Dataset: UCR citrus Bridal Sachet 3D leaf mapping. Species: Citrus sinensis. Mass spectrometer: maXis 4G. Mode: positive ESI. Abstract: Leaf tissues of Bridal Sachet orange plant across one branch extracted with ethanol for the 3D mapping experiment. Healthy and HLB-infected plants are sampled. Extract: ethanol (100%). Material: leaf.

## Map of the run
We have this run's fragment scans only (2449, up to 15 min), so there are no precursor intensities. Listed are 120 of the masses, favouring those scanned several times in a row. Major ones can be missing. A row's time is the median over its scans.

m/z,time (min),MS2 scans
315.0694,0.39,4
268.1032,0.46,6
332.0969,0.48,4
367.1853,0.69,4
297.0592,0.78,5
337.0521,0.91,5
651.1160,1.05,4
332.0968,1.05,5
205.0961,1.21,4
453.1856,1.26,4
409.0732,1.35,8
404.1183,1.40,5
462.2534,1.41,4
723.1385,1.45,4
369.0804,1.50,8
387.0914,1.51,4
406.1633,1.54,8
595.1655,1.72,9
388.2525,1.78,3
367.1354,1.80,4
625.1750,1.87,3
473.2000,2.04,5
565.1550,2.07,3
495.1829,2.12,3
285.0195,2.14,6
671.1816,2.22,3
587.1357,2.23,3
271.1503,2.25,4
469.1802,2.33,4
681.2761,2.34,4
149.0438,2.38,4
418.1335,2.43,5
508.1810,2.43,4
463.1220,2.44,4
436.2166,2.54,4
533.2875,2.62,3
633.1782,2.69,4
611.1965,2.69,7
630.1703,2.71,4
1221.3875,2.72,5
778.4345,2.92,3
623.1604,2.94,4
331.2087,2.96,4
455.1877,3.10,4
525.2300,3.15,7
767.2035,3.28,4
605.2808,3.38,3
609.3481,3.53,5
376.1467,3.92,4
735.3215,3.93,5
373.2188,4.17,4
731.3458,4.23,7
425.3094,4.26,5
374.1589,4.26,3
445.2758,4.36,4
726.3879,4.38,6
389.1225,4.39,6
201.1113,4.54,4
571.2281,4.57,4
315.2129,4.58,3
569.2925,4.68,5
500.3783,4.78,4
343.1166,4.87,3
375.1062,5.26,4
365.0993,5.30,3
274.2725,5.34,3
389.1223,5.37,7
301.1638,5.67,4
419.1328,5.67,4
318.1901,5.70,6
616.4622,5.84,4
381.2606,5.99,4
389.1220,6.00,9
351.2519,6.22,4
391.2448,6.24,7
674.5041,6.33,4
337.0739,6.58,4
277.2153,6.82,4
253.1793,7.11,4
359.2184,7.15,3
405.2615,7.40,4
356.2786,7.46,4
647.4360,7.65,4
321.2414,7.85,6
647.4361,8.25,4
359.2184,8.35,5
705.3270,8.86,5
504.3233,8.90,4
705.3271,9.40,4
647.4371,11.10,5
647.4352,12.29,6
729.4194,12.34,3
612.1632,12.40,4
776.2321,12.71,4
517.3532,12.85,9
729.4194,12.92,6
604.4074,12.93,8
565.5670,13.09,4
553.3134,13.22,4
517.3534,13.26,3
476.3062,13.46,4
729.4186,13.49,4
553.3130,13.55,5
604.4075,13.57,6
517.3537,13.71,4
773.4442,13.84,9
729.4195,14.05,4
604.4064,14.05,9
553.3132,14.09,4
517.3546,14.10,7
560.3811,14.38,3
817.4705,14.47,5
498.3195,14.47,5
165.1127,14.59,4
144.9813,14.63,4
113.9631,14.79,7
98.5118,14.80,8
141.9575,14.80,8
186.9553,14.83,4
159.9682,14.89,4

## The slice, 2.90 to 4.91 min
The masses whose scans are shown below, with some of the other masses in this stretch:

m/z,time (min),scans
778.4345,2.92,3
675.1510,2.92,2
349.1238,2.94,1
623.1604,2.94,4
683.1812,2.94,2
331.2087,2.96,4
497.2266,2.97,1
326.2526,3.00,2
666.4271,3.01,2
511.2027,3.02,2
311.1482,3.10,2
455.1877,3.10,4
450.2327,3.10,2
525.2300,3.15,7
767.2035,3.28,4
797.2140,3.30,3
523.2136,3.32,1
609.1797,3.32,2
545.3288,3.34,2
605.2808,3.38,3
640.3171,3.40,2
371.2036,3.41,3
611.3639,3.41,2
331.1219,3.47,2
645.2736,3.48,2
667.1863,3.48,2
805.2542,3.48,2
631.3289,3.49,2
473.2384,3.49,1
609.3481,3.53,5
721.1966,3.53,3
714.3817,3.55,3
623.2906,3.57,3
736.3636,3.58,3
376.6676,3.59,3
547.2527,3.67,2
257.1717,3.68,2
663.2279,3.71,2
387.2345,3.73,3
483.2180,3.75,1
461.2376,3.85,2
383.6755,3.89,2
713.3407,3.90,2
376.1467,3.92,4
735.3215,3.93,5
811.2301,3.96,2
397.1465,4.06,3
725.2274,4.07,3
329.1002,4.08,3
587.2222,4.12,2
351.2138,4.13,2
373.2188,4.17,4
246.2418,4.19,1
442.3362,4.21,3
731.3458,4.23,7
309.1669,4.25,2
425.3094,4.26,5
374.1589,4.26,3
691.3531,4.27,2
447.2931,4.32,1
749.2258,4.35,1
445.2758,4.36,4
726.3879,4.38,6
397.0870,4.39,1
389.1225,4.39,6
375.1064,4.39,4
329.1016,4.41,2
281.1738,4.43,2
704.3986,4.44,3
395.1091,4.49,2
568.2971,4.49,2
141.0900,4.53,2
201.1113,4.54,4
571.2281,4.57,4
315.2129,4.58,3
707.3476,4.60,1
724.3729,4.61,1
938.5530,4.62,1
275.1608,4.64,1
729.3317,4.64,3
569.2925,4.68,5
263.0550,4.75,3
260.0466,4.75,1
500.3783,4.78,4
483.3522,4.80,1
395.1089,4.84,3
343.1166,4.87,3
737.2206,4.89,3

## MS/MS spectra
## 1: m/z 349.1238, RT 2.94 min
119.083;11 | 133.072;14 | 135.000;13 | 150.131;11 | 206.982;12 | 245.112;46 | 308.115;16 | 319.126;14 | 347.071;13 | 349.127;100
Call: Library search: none. No formula scored well.

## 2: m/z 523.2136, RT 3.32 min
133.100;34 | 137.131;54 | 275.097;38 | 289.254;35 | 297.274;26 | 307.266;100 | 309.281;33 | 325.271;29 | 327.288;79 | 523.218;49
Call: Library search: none. No formula scored well.

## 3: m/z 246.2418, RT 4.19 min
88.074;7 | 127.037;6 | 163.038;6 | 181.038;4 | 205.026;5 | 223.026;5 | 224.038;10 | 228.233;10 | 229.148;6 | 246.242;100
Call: Best ion formula, uncertain: C14H32NO2+.

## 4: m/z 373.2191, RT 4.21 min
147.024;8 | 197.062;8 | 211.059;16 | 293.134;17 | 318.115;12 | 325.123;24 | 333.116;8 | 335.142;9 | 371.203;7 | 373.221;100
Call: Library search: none. No formula scored well.

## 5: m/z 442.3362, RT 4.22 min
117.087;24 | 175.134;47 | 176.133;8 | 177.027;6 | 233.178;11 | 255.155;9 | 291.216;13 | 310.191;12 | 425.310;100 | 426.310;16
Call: Best ion formula, uncertain: C21H48NO8+. This ion alone may not settle the call.
Peaks:
- m/z 175.134 C9H19O3+
- m/z 425.310 C21H45O8+ (NH3 lost)

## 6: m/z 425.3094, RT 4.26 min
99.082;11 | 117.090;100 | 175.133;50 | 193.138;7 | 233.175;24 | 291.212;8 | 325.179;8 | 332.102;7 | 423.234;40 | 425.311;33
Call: [M+H]+ of C21H44O8, probably PPG (7), CC(O)COC(C)COC(C)COC(C)COC(C)COC(C)COC(C)CO. Class: Organooxygen compounds.
Ranked candidates for C21H44O8 [M+H]+:
- PPG (7), CC(O)COC(C)COC(C)COC(C)COC(C)COC(C)COC(C)CO 0.82
- other 0.18
Peaks:
- m/z 117.090 C6H13O2+
- m/z 175.133 C9H19O3+
- m/z 233.175 C12H25O4+
- m/z 425.311 precursor

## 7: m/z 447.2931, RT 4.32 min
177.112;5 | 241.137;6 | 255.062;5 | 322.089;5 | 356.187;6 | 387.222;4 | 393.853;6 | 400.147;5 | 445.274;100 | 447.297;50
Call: Elutes with scan 6, and the two masses fit one molecule, C21H44O8, as [M+H]+ there and [M+Na]+ here. So this ion is probably C21H44NaO8+.

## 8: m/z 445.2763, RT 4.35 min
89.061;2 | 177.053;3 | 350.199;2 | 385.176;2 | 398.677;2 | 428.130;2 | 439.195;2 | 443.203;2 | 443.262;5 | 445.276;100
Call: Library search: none. No formula scored well. Fragments with one fitting formula: 89.061 C4H9O2+. Possible markers: 89.061 (polyethylene glycol unit).

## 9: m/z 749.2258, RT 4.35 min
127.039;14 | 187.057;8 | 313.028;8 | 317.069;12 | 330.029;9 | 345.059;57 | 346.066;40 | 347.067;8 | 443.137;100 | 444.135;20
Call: Best ion formula, uncertain: C35H41O18+.
Peaks:
- m/z 127.039 C6H7O3+
- m/z 317.069 C9H17O12+
- m/z 345.059 C17H13O8+
- m/z 443.137 C16H27O14+

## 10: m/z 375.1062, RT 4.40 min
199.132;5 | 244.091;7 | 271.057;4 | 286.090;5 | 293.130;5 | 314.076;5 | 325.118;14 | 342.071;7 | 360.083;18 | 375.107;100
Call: Best ion formula, uncertain: C19H19O8+.

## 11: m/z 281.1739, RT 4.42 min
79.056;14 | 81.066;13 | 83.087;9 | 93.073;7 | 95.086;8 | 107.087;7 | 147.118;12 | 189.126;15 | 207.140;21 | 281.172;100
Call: The ion is C16H25O4+.

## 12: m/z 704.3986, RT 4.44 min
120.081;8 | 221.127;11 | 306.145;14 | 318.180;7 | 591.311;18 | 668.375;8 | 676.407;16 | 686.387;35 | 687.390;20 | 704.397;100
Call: Likely formula C34H53N7O9 ([M+H]+, ion C34H54N7O9+). Class: Carboxylic acids and derivatives.
Peaks:
- m/z 120.081 C8H10N+
- m/z 221.127 C12H17N2O2+
- m/z 318.180 C17H24N3O3+
- m/z 668.375 C34H50N7O7+ (2 H2O lost)
- m/z 676.407 C33H54N7O8+ (CO lost)
- m/z 686.387 C34H52N7O8+ (H2O lost)
- m/z 704.397 precursor

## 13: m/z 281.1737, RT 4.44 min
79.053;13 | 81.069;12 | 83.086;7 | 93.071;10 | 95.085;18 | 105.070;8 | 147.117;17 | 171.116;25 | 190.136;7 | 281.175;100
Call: Best ion formula, uncertain: C16H25O4+.
Ranked candidates for C16H24O4 [M+H]+:
- CC1CCCC=CC2CC(O)CC2C(O)C=CC(=O)O1 0.08
- COC(=O)C1CC=C(CCC=C(C)C)CC1C(=O)OC 0.04
- COC(=O)C1CC(OC(C)=O)C2(C)C3CCC(C)C3C12 0.03
- other 0.85
Peaks:
- m/z 79.053 C6H7+
- m/z 81.069 C6H9+
- m/z 83.086 C6H11+
- m/z 93.071 C7H9+
- m/z 95.085 C7H11+
- m/z 105.070 C8H9+
- m/z 147.117 C11H15+
- m/z 171.116 C13H15+
- m/z 281.175 precursor

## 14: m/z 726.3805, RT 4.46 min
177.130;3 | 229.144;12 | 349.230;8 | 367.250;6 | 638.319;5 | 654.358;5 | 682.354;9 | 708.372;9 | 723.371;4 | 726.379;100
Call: Likely formula C34H53N7O9 ([M+Na]+, ion C34H53N7NaO9+). This scan alone may not settle the call.
Peaks:
- m/z 708.372 C34H51N7NaO8+ (H2O lost)
- m/z 726.379 precursor

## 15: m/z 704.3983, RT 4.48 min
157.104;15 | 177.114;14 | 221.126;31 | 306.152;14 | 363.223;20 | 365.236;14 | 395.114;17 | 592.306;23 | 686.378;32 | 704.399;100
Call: Likely formula C34H53N7O9 ([M+H]+, ion C34H54N7O9+). Class: Carboxylic acids and derivatives. This scan alone may not settle the call.
Peaks:
- m/z 363.223 C15H31N4O6+
- m/z 365.236 C15H33N4O6+
- m/z 686.378 C34H52N7O8+ (H2O lost)
- m/z 704.399 precursor

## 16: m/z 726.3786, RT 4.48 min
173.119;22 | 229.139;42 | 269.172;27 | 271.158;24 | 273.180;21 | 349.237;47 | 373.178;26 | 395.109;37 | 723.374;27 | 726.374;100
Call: Likely formula C34H53N7O9 ([M+Na]+, ion C34H53N7NaO9+). This scan alone may not settle the call.

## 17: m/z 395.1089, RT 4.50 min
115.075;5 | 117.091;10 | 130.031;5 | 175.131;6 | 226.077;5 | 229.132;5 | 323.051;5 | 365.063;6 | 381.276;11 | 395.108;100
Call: Best ion formula, uncertain: C20H20NaO7+. This scan alone may not settle the call.

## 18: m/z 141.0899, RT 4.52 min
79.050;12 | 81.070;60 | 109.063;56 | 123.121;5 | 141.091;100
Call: Best ion formula, uncertain: C8H13O2+. This scan alone may not settle the call.
Peaks:
- m/z 81.070 C6H9+ (C2H4O2 lost)
- m/z 109.063 C7H9O+ (CH4O lost)
- m/z 141.091 precursor

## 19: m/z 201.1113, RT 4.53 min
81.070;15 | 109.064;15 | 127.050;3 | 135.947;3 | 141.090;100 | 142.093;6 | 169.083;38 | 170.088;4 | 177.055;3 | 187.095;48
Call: Likely formula C10H16O4 ([M+H]+, ion C10H17O4+). This scan alone may not settle the call.
Ranked candidates for C10H16O4 [M+H]+:
- dimethyl cyclohexane-1,1-dicarboxylate, COC(=O)C1(C(=O)OC)CCCCC1 0.06
- dimethyl cyclohexanedicarboxylate, COC(=O)C1CCC(C(=O)OC)CC1 0.06
- other 0.88
Peaks:
- m/z 81.070 C6H9+
- m/z 109.064 C7H9O+ (C3H8O3 lost)
- m/z 141.090 C8H13O2+ (C2H4O2 lost)
- m/z 187.095 C9H15O4+ (CH2 lost)

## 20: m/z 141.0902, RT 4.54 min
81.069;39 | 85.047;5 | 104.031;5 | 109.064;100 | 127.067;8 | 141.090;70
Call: The ion is C8H13O2+. This scan alone may not settle the call.
Ranked candidates for C8H12O2 [M+H]+:
- methyl (2E)-4-methylhexa-2,5-dienoate, C=CC(C)C=CC(=O)OC 0.07
- methyl spiro[2.3]hexane-6-carboxylate, COC(=O)C1CCC12CC2 0.05
- other 0.88
Peaks:
- m/z 81.069 C6H9+ (C2H4O2 lost)
- m/z 109.064 C7H9O+ (CH4O lost)
- m/z 141.090 precursor

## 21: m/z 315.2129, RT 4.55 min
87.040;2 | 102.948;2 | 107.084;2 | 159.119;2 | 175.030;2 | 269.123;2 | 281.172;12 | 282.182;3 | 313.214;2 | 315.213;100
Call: The ion is C15H32NaO5+. This ion alone may not settle the call.

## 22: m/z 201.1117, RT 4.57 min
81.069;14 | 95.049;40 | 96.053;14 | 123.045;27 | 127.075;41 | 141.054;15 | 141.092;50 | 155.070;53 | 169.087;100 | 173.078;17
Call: The ion is C10H17O4+. This scan alone may not settle the call.

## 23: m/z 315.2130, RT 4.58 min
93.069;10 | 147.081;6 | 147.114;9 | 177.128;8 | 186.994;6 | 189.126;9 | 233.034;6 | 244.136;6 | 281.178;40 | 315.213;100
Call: The ion is C15H32NaO5+. This ion alone may not settle the call.

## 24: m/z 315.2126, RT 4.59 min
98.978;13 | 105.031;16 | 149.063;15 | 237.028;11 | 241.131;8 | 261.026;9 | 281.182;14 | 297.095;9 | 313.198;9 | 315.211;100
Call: The ion is C15H32NaO5+. This ion alone may not settle the call.

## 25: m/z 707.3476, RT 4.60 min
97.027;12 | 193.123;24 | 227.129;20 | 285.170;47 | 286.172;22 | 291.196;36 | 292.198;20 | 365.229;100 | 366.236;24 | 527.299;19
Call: Best ion formula, uncertain: C33H55O16+. This scan alone may not settle the call.
Peaks:
- m/z 97.027 C5H5O2+
- m/z 193.123 C12H17O2+
- m/z 227.129 C12H19O4+
- m/z 285.170 C15H25O5+
- m/z 291.196 C18H27O3+
- m/z 365.229 C21H33O5+
- m/z 527.299 C31H43O7+

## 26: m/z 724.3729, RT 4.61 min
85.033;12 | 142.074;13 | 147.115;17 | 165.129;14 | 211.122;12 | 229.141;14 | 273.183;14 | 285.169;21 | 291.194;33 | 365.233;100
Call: Best ion formula, uncertain: C33H58NO16+. This ion alone may not settle the call.
Peaks:
- m/z 147.115 C11H15+
- m/z 229.141 C12H21O4+
- m/z 273.183 C18H25O2+
- m/z 285.169 C15H25O5+
- m/z 291.194 C18H27O3+

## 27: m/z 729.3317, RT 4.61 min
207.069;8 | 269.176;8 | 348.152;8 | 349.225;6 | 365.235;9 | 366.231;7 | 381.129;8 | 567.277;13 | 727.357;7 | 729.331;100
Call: Best ion formula, uncertain: C33H54NaO16+. This ion alone may not settle the call.
Peaks:
- m/z 269.176 C15H25O4+
- m/z 729.331 precursor

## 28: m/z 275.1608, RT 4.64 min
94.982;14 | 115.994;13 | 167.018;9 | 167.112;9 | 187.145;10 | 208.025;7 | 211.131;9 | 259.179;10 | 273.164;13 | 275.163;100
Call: The ion is C15H24NaO3+. This ion alone may not settle the call.

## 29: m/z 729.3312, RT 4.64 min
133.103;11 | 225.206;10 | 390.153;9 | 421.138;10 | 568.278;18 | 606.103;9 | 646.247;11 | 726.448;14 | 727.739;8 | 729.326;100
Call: Best ion formula, uncertain: C33H54NaO16+. This ion alone may not settle the call.

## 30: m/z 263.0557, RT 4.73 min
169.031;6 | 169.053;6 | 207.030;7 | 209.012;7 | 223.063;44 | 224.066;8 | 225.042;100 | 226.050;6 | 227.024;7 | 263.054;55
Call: Reads as siloxane background ion.

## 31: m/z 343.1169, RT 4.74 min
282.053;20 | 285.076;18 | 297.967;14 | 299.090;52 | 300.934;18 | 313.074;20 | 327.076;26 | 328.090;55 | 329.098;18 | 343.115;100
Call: Likely formula C19H18O6 ([M+H]+, ion C19H19O6+).

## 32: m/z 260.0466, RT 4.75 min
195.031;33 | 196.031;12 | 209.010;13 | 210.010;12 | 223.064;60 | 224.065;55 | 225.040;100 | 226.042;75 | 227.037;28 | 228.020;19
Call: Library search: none. No formula scored well. Precursor loses CH4O to 228.020, CH2O2 + H2O to 196.031.

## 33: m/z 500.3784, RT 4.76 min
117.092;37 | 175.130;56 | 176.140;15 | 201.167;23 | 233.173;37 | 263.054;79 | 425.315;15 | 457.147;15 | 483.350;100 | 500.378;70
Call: Best ion formula, uncertain: C24H54NO9+. This scan alone may not settle the call.

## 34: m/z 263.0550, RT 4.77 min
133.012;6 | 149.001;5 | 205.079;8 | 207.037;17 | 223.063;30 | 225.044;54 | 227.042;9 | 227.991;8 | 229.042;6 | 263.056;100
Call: Reads as siloxane background ion.

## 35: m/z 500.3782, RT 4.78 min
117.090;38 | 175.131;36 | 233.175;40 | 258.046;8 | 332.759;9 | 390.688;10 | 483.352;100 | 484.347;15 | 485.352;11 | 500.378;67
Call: [M+NH4]+ of C24H50O9; probably PPG (8), CC(O)COC(C)COC(C)COC(C)COC(C)COC(C)COC(C)COC(C)CO or a near isomer. Class: Organooxygen compounds. This scan alone may not settle the call.
Ranked candidates for C24H50O9 [M+NH4]+:
- PPG (8), CC(O)COC(C)COC(C)COC(C)COC(C)COC(C)COC(C)COC(C)CO 0.41
- CC(O)COC(C)COC(C)COC(C)COCC(C)OCC(C)OCC(C)OCC(C)O 0.07
- OCCCOCCCOCCCOCCCOCCCOCCCOCCCOCCCO 0.03
- other 0.49
Peaks:
- m/z 117.090 C6H13O2+
- m/z 175.131 C9H19O3+
- m/z 233.175 C12H25O4+
- m/z 483.352 C24H51O9+ (NH3 lost)
- m/z 484.347 C23H50NO9+ (CH4 lost)
- m/z 500.378 precursor

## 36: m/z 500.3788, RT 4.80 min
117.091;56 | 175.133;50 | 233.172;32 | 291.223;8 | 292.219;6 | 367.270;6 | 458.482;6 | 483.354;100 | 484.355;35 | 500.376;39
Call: [M+NH4]+ of C24H50O9; probably PPG (8), CC(O)COC(C)COC(C)COC(C)COC(C)COC(C)COC(C)COC(C)CO or a near isomer. Class: Organooxygen compounds.
Ranked candidates for C24H50O9 [M+NH4]+:
- PPG (8), CC(O)COC(C)COC(C)COC(C)COC(C)COC(C)COC(C)COC(C)CO 0.43
- CC(O)COC(C)COC(C)COC(C)COCC(C)OCC(C)OCC(C)OCC(C)O 0.08
- OCCCOCCCOCCCOCCCOCCCOCCCOCCCOCCCO 0.04
- other 0.45
Peaks:
- m/z 117.091 C6H13O2+
- m/z 175.133 C9H19O3+
- m/z 233.172 C12H25O4+
- m/z 367.270 C18H39O7+
- m/z 483.354 C24H51O9+ (NH3 lost)
- m/z 500.376 precursor

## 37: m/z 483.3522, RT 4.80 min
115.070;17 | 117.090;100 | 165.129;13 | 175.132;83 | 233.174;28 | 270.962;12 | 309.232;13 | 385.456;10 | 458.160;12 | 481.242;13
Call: Appears at about the same time as scan 35, and the two masses fit one molecule, C24H50O9, as [M+NH4]+ there and [M+H]+ here. [M+H]+ of C24H50O9, probably PPG (8), CC(O)COC(C)COC(C)COC(C)COC(C)COC(C)COC(C)COC(C)CO. Class: Organooxygen compounds.
Ranked candidates for C24H50O9 [M+H]+:
- PPG (8), CC(O)COC(C)COC(C)COC(C)COC(C)COC(C)COC(C)COC(C)CO 0.83
- CC(O)COC(C)COC(C)COC(C)COCC(C)OCC(C)OCC(C)OCC(C)O 0.04
- other 0.13
Peaks:
- m/z 117.090 C6H13O2+
- m/z 175.132 C9H19O3+
- m/z 233.174 C12H25O4+

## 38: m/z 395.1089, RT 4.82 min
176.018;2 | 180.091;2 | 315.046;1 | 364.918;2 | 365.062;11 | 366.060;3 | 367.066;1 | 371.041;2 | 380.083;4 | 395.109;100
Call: Best ion formula, uncertain: C20H20NaO7+.
Peaks:
- m/z 365.062 C18H14NaO7+ (C2H6 lost)
- m/z 395.109 precursor

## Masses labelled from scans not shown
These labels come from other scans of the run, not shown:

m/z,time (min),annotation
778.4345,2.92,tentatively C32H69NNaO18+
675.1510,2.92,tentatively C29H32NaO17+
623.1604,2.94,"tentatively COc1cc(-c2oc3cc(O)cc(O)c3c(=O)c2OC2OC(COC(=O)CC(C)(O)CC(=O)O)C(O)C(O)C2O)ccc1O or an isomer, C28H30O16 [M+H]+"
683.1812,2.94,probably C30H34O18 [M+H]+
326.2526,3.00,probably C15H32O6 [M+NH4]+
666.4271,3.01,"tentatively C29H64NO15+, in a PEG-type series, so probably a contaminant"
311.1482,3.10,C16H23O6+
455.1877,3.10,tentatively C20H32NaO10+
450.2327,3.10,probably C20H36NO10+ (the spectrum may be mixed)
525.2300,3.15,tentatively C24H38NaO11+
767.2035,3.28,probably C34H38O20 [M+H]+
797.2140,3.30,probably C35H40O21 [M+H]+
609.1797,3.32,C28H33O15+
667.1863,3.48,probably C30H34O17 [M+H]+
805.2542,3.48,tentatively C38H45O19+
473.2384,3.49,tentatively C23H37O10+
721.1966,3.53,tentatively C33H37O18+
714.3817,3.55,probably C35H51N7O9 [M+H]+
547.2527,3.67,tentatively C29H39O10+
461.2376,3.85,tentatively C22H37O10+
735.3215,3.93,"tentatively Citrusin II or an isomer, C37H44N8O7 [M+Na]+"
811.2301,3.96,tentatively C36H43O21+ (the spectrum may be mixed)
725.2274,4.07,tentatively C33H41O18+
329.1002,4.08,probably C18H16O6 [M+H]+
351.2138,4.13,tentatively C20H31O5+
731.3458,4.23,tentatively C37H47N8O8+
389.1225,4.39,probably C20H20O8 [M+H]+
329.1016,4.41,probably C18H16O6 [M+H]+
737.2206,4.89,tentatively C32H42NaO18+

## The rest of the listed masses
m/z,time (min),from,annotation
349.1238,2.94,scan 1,no label
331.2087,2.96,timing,probably [M+Na]+ of the molecule that gives 326.2526 (C15H32O6)
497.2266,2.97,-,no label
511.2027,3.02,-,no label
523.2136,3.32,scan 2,no label
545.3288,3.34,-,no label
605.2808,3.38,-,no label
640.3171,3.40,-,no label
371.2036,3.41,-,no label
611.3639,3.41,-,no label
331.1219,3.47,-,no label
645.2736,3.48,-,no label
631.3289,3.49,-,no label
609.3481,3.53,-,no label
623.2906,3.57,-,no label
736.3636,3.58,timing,probably [M+Na]+ of the molecule that gives 714.3817 (C35H51N7O9)
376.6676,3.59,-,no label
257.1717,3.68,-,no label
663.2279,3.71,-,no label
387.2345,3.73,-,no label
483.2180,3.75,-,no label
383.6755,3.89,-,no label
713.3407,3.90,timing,probably [M+H]+ of the molecule that gives 735.3215 (tentatively Citrusin II or an isomer)
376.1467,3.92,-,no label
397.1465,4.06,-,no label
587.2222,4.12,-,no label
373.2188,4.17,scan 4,no label
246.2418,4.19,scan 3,tentatively C14H32NO2+
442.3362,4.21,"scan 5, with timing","probably [M+NH4]+ of the molecule that gives 425.3094 (likely PPG (7)), usually a lab contaminant"
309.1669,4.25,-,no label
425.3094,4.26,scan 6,"likely PPG (7), C21H44O8 [M+H]+, usually a lab contaminant"
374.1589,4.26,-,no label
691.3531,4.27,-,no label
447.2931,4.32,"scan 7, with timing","probably [M+Na]+ of the molecule that gives 425.3094 (likely PPG (7)), usually a lab contaminant"
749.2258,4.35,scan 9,tentatively C35H41O18+
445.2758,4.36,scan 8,no label
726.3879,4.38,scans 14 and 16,probably C34H53N7O9 [M+Na]+
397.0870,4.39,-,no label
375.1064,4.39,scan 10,tentatively C19H19O8+
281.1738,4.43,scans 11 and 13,probably C16H25O4+
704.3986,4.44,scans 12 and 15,probably C34H53N7O9 [M+H]+
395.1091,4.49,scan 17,tentatively C20H20NaO7+
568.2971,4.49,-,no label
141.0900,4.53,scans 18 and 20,tentatively C8H13O2+
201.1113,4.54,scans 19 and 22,probably C10H16O4 [M+H]+
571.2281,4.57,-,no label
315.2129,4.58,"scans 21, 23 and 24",probably C15H32NaO5+
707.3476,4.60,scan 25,tentatively C33H55O16+
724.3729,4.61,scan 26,tentatively C33H58NO16+
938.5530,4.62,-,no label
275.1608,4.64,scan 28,probably C15H24NaO3+
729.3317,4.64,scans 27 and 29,tentatively C33H54NaO16+
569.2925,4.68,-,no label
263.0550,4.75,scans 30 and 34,probably a siloxane background ion
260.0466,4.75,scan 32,no label
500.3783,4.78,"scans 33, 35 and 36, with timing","probably [M+NH4]+ of the molecule that gives 483.3522 (likely PPG (8)), usually a lab contaminant"
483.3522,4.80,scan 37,"likely PPG (8), C24H50O9 [M+H]+, usually a lab contaminant"
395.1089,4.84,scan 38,tentatively C20H20NaO7+
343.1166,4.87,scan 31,probably C19H18O6 [M+H]+

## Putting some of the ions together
- At 3.00 min, 2 masses probably come from one molecule, C15H32O6: 326.2526 [M+NH4]+ and 331.2087 [M+Na]+.
- At 3.55 min, 2 masses probably come from one molecule, C35H51N7O9: 714.3817 [M+H]+ and 736.3636 [M+Na]+.
- At 3.93 min, 2 masses probably come from one molecule, tentatively Citrusin II or an isomer (C37H44N8O7): 735.3215 [M+Na]+ and 713.3407 [M+H]+.
- At 4.26 min, 3 masses probably come from one molecule, likely PPG (7) (C21H44O8), usually a lab contaminant: 425.3094 [M+H]+, 447.2931 [M+Na]+ and 442.3362 [M+NH4]+.
- At 4.80 min, 2 masses probably come from one molecule, likely PPG (8) (C24H50O9), usually a lab contaminant: 483.3522 [M+H]+ and 500.3783 [M+NH4]+.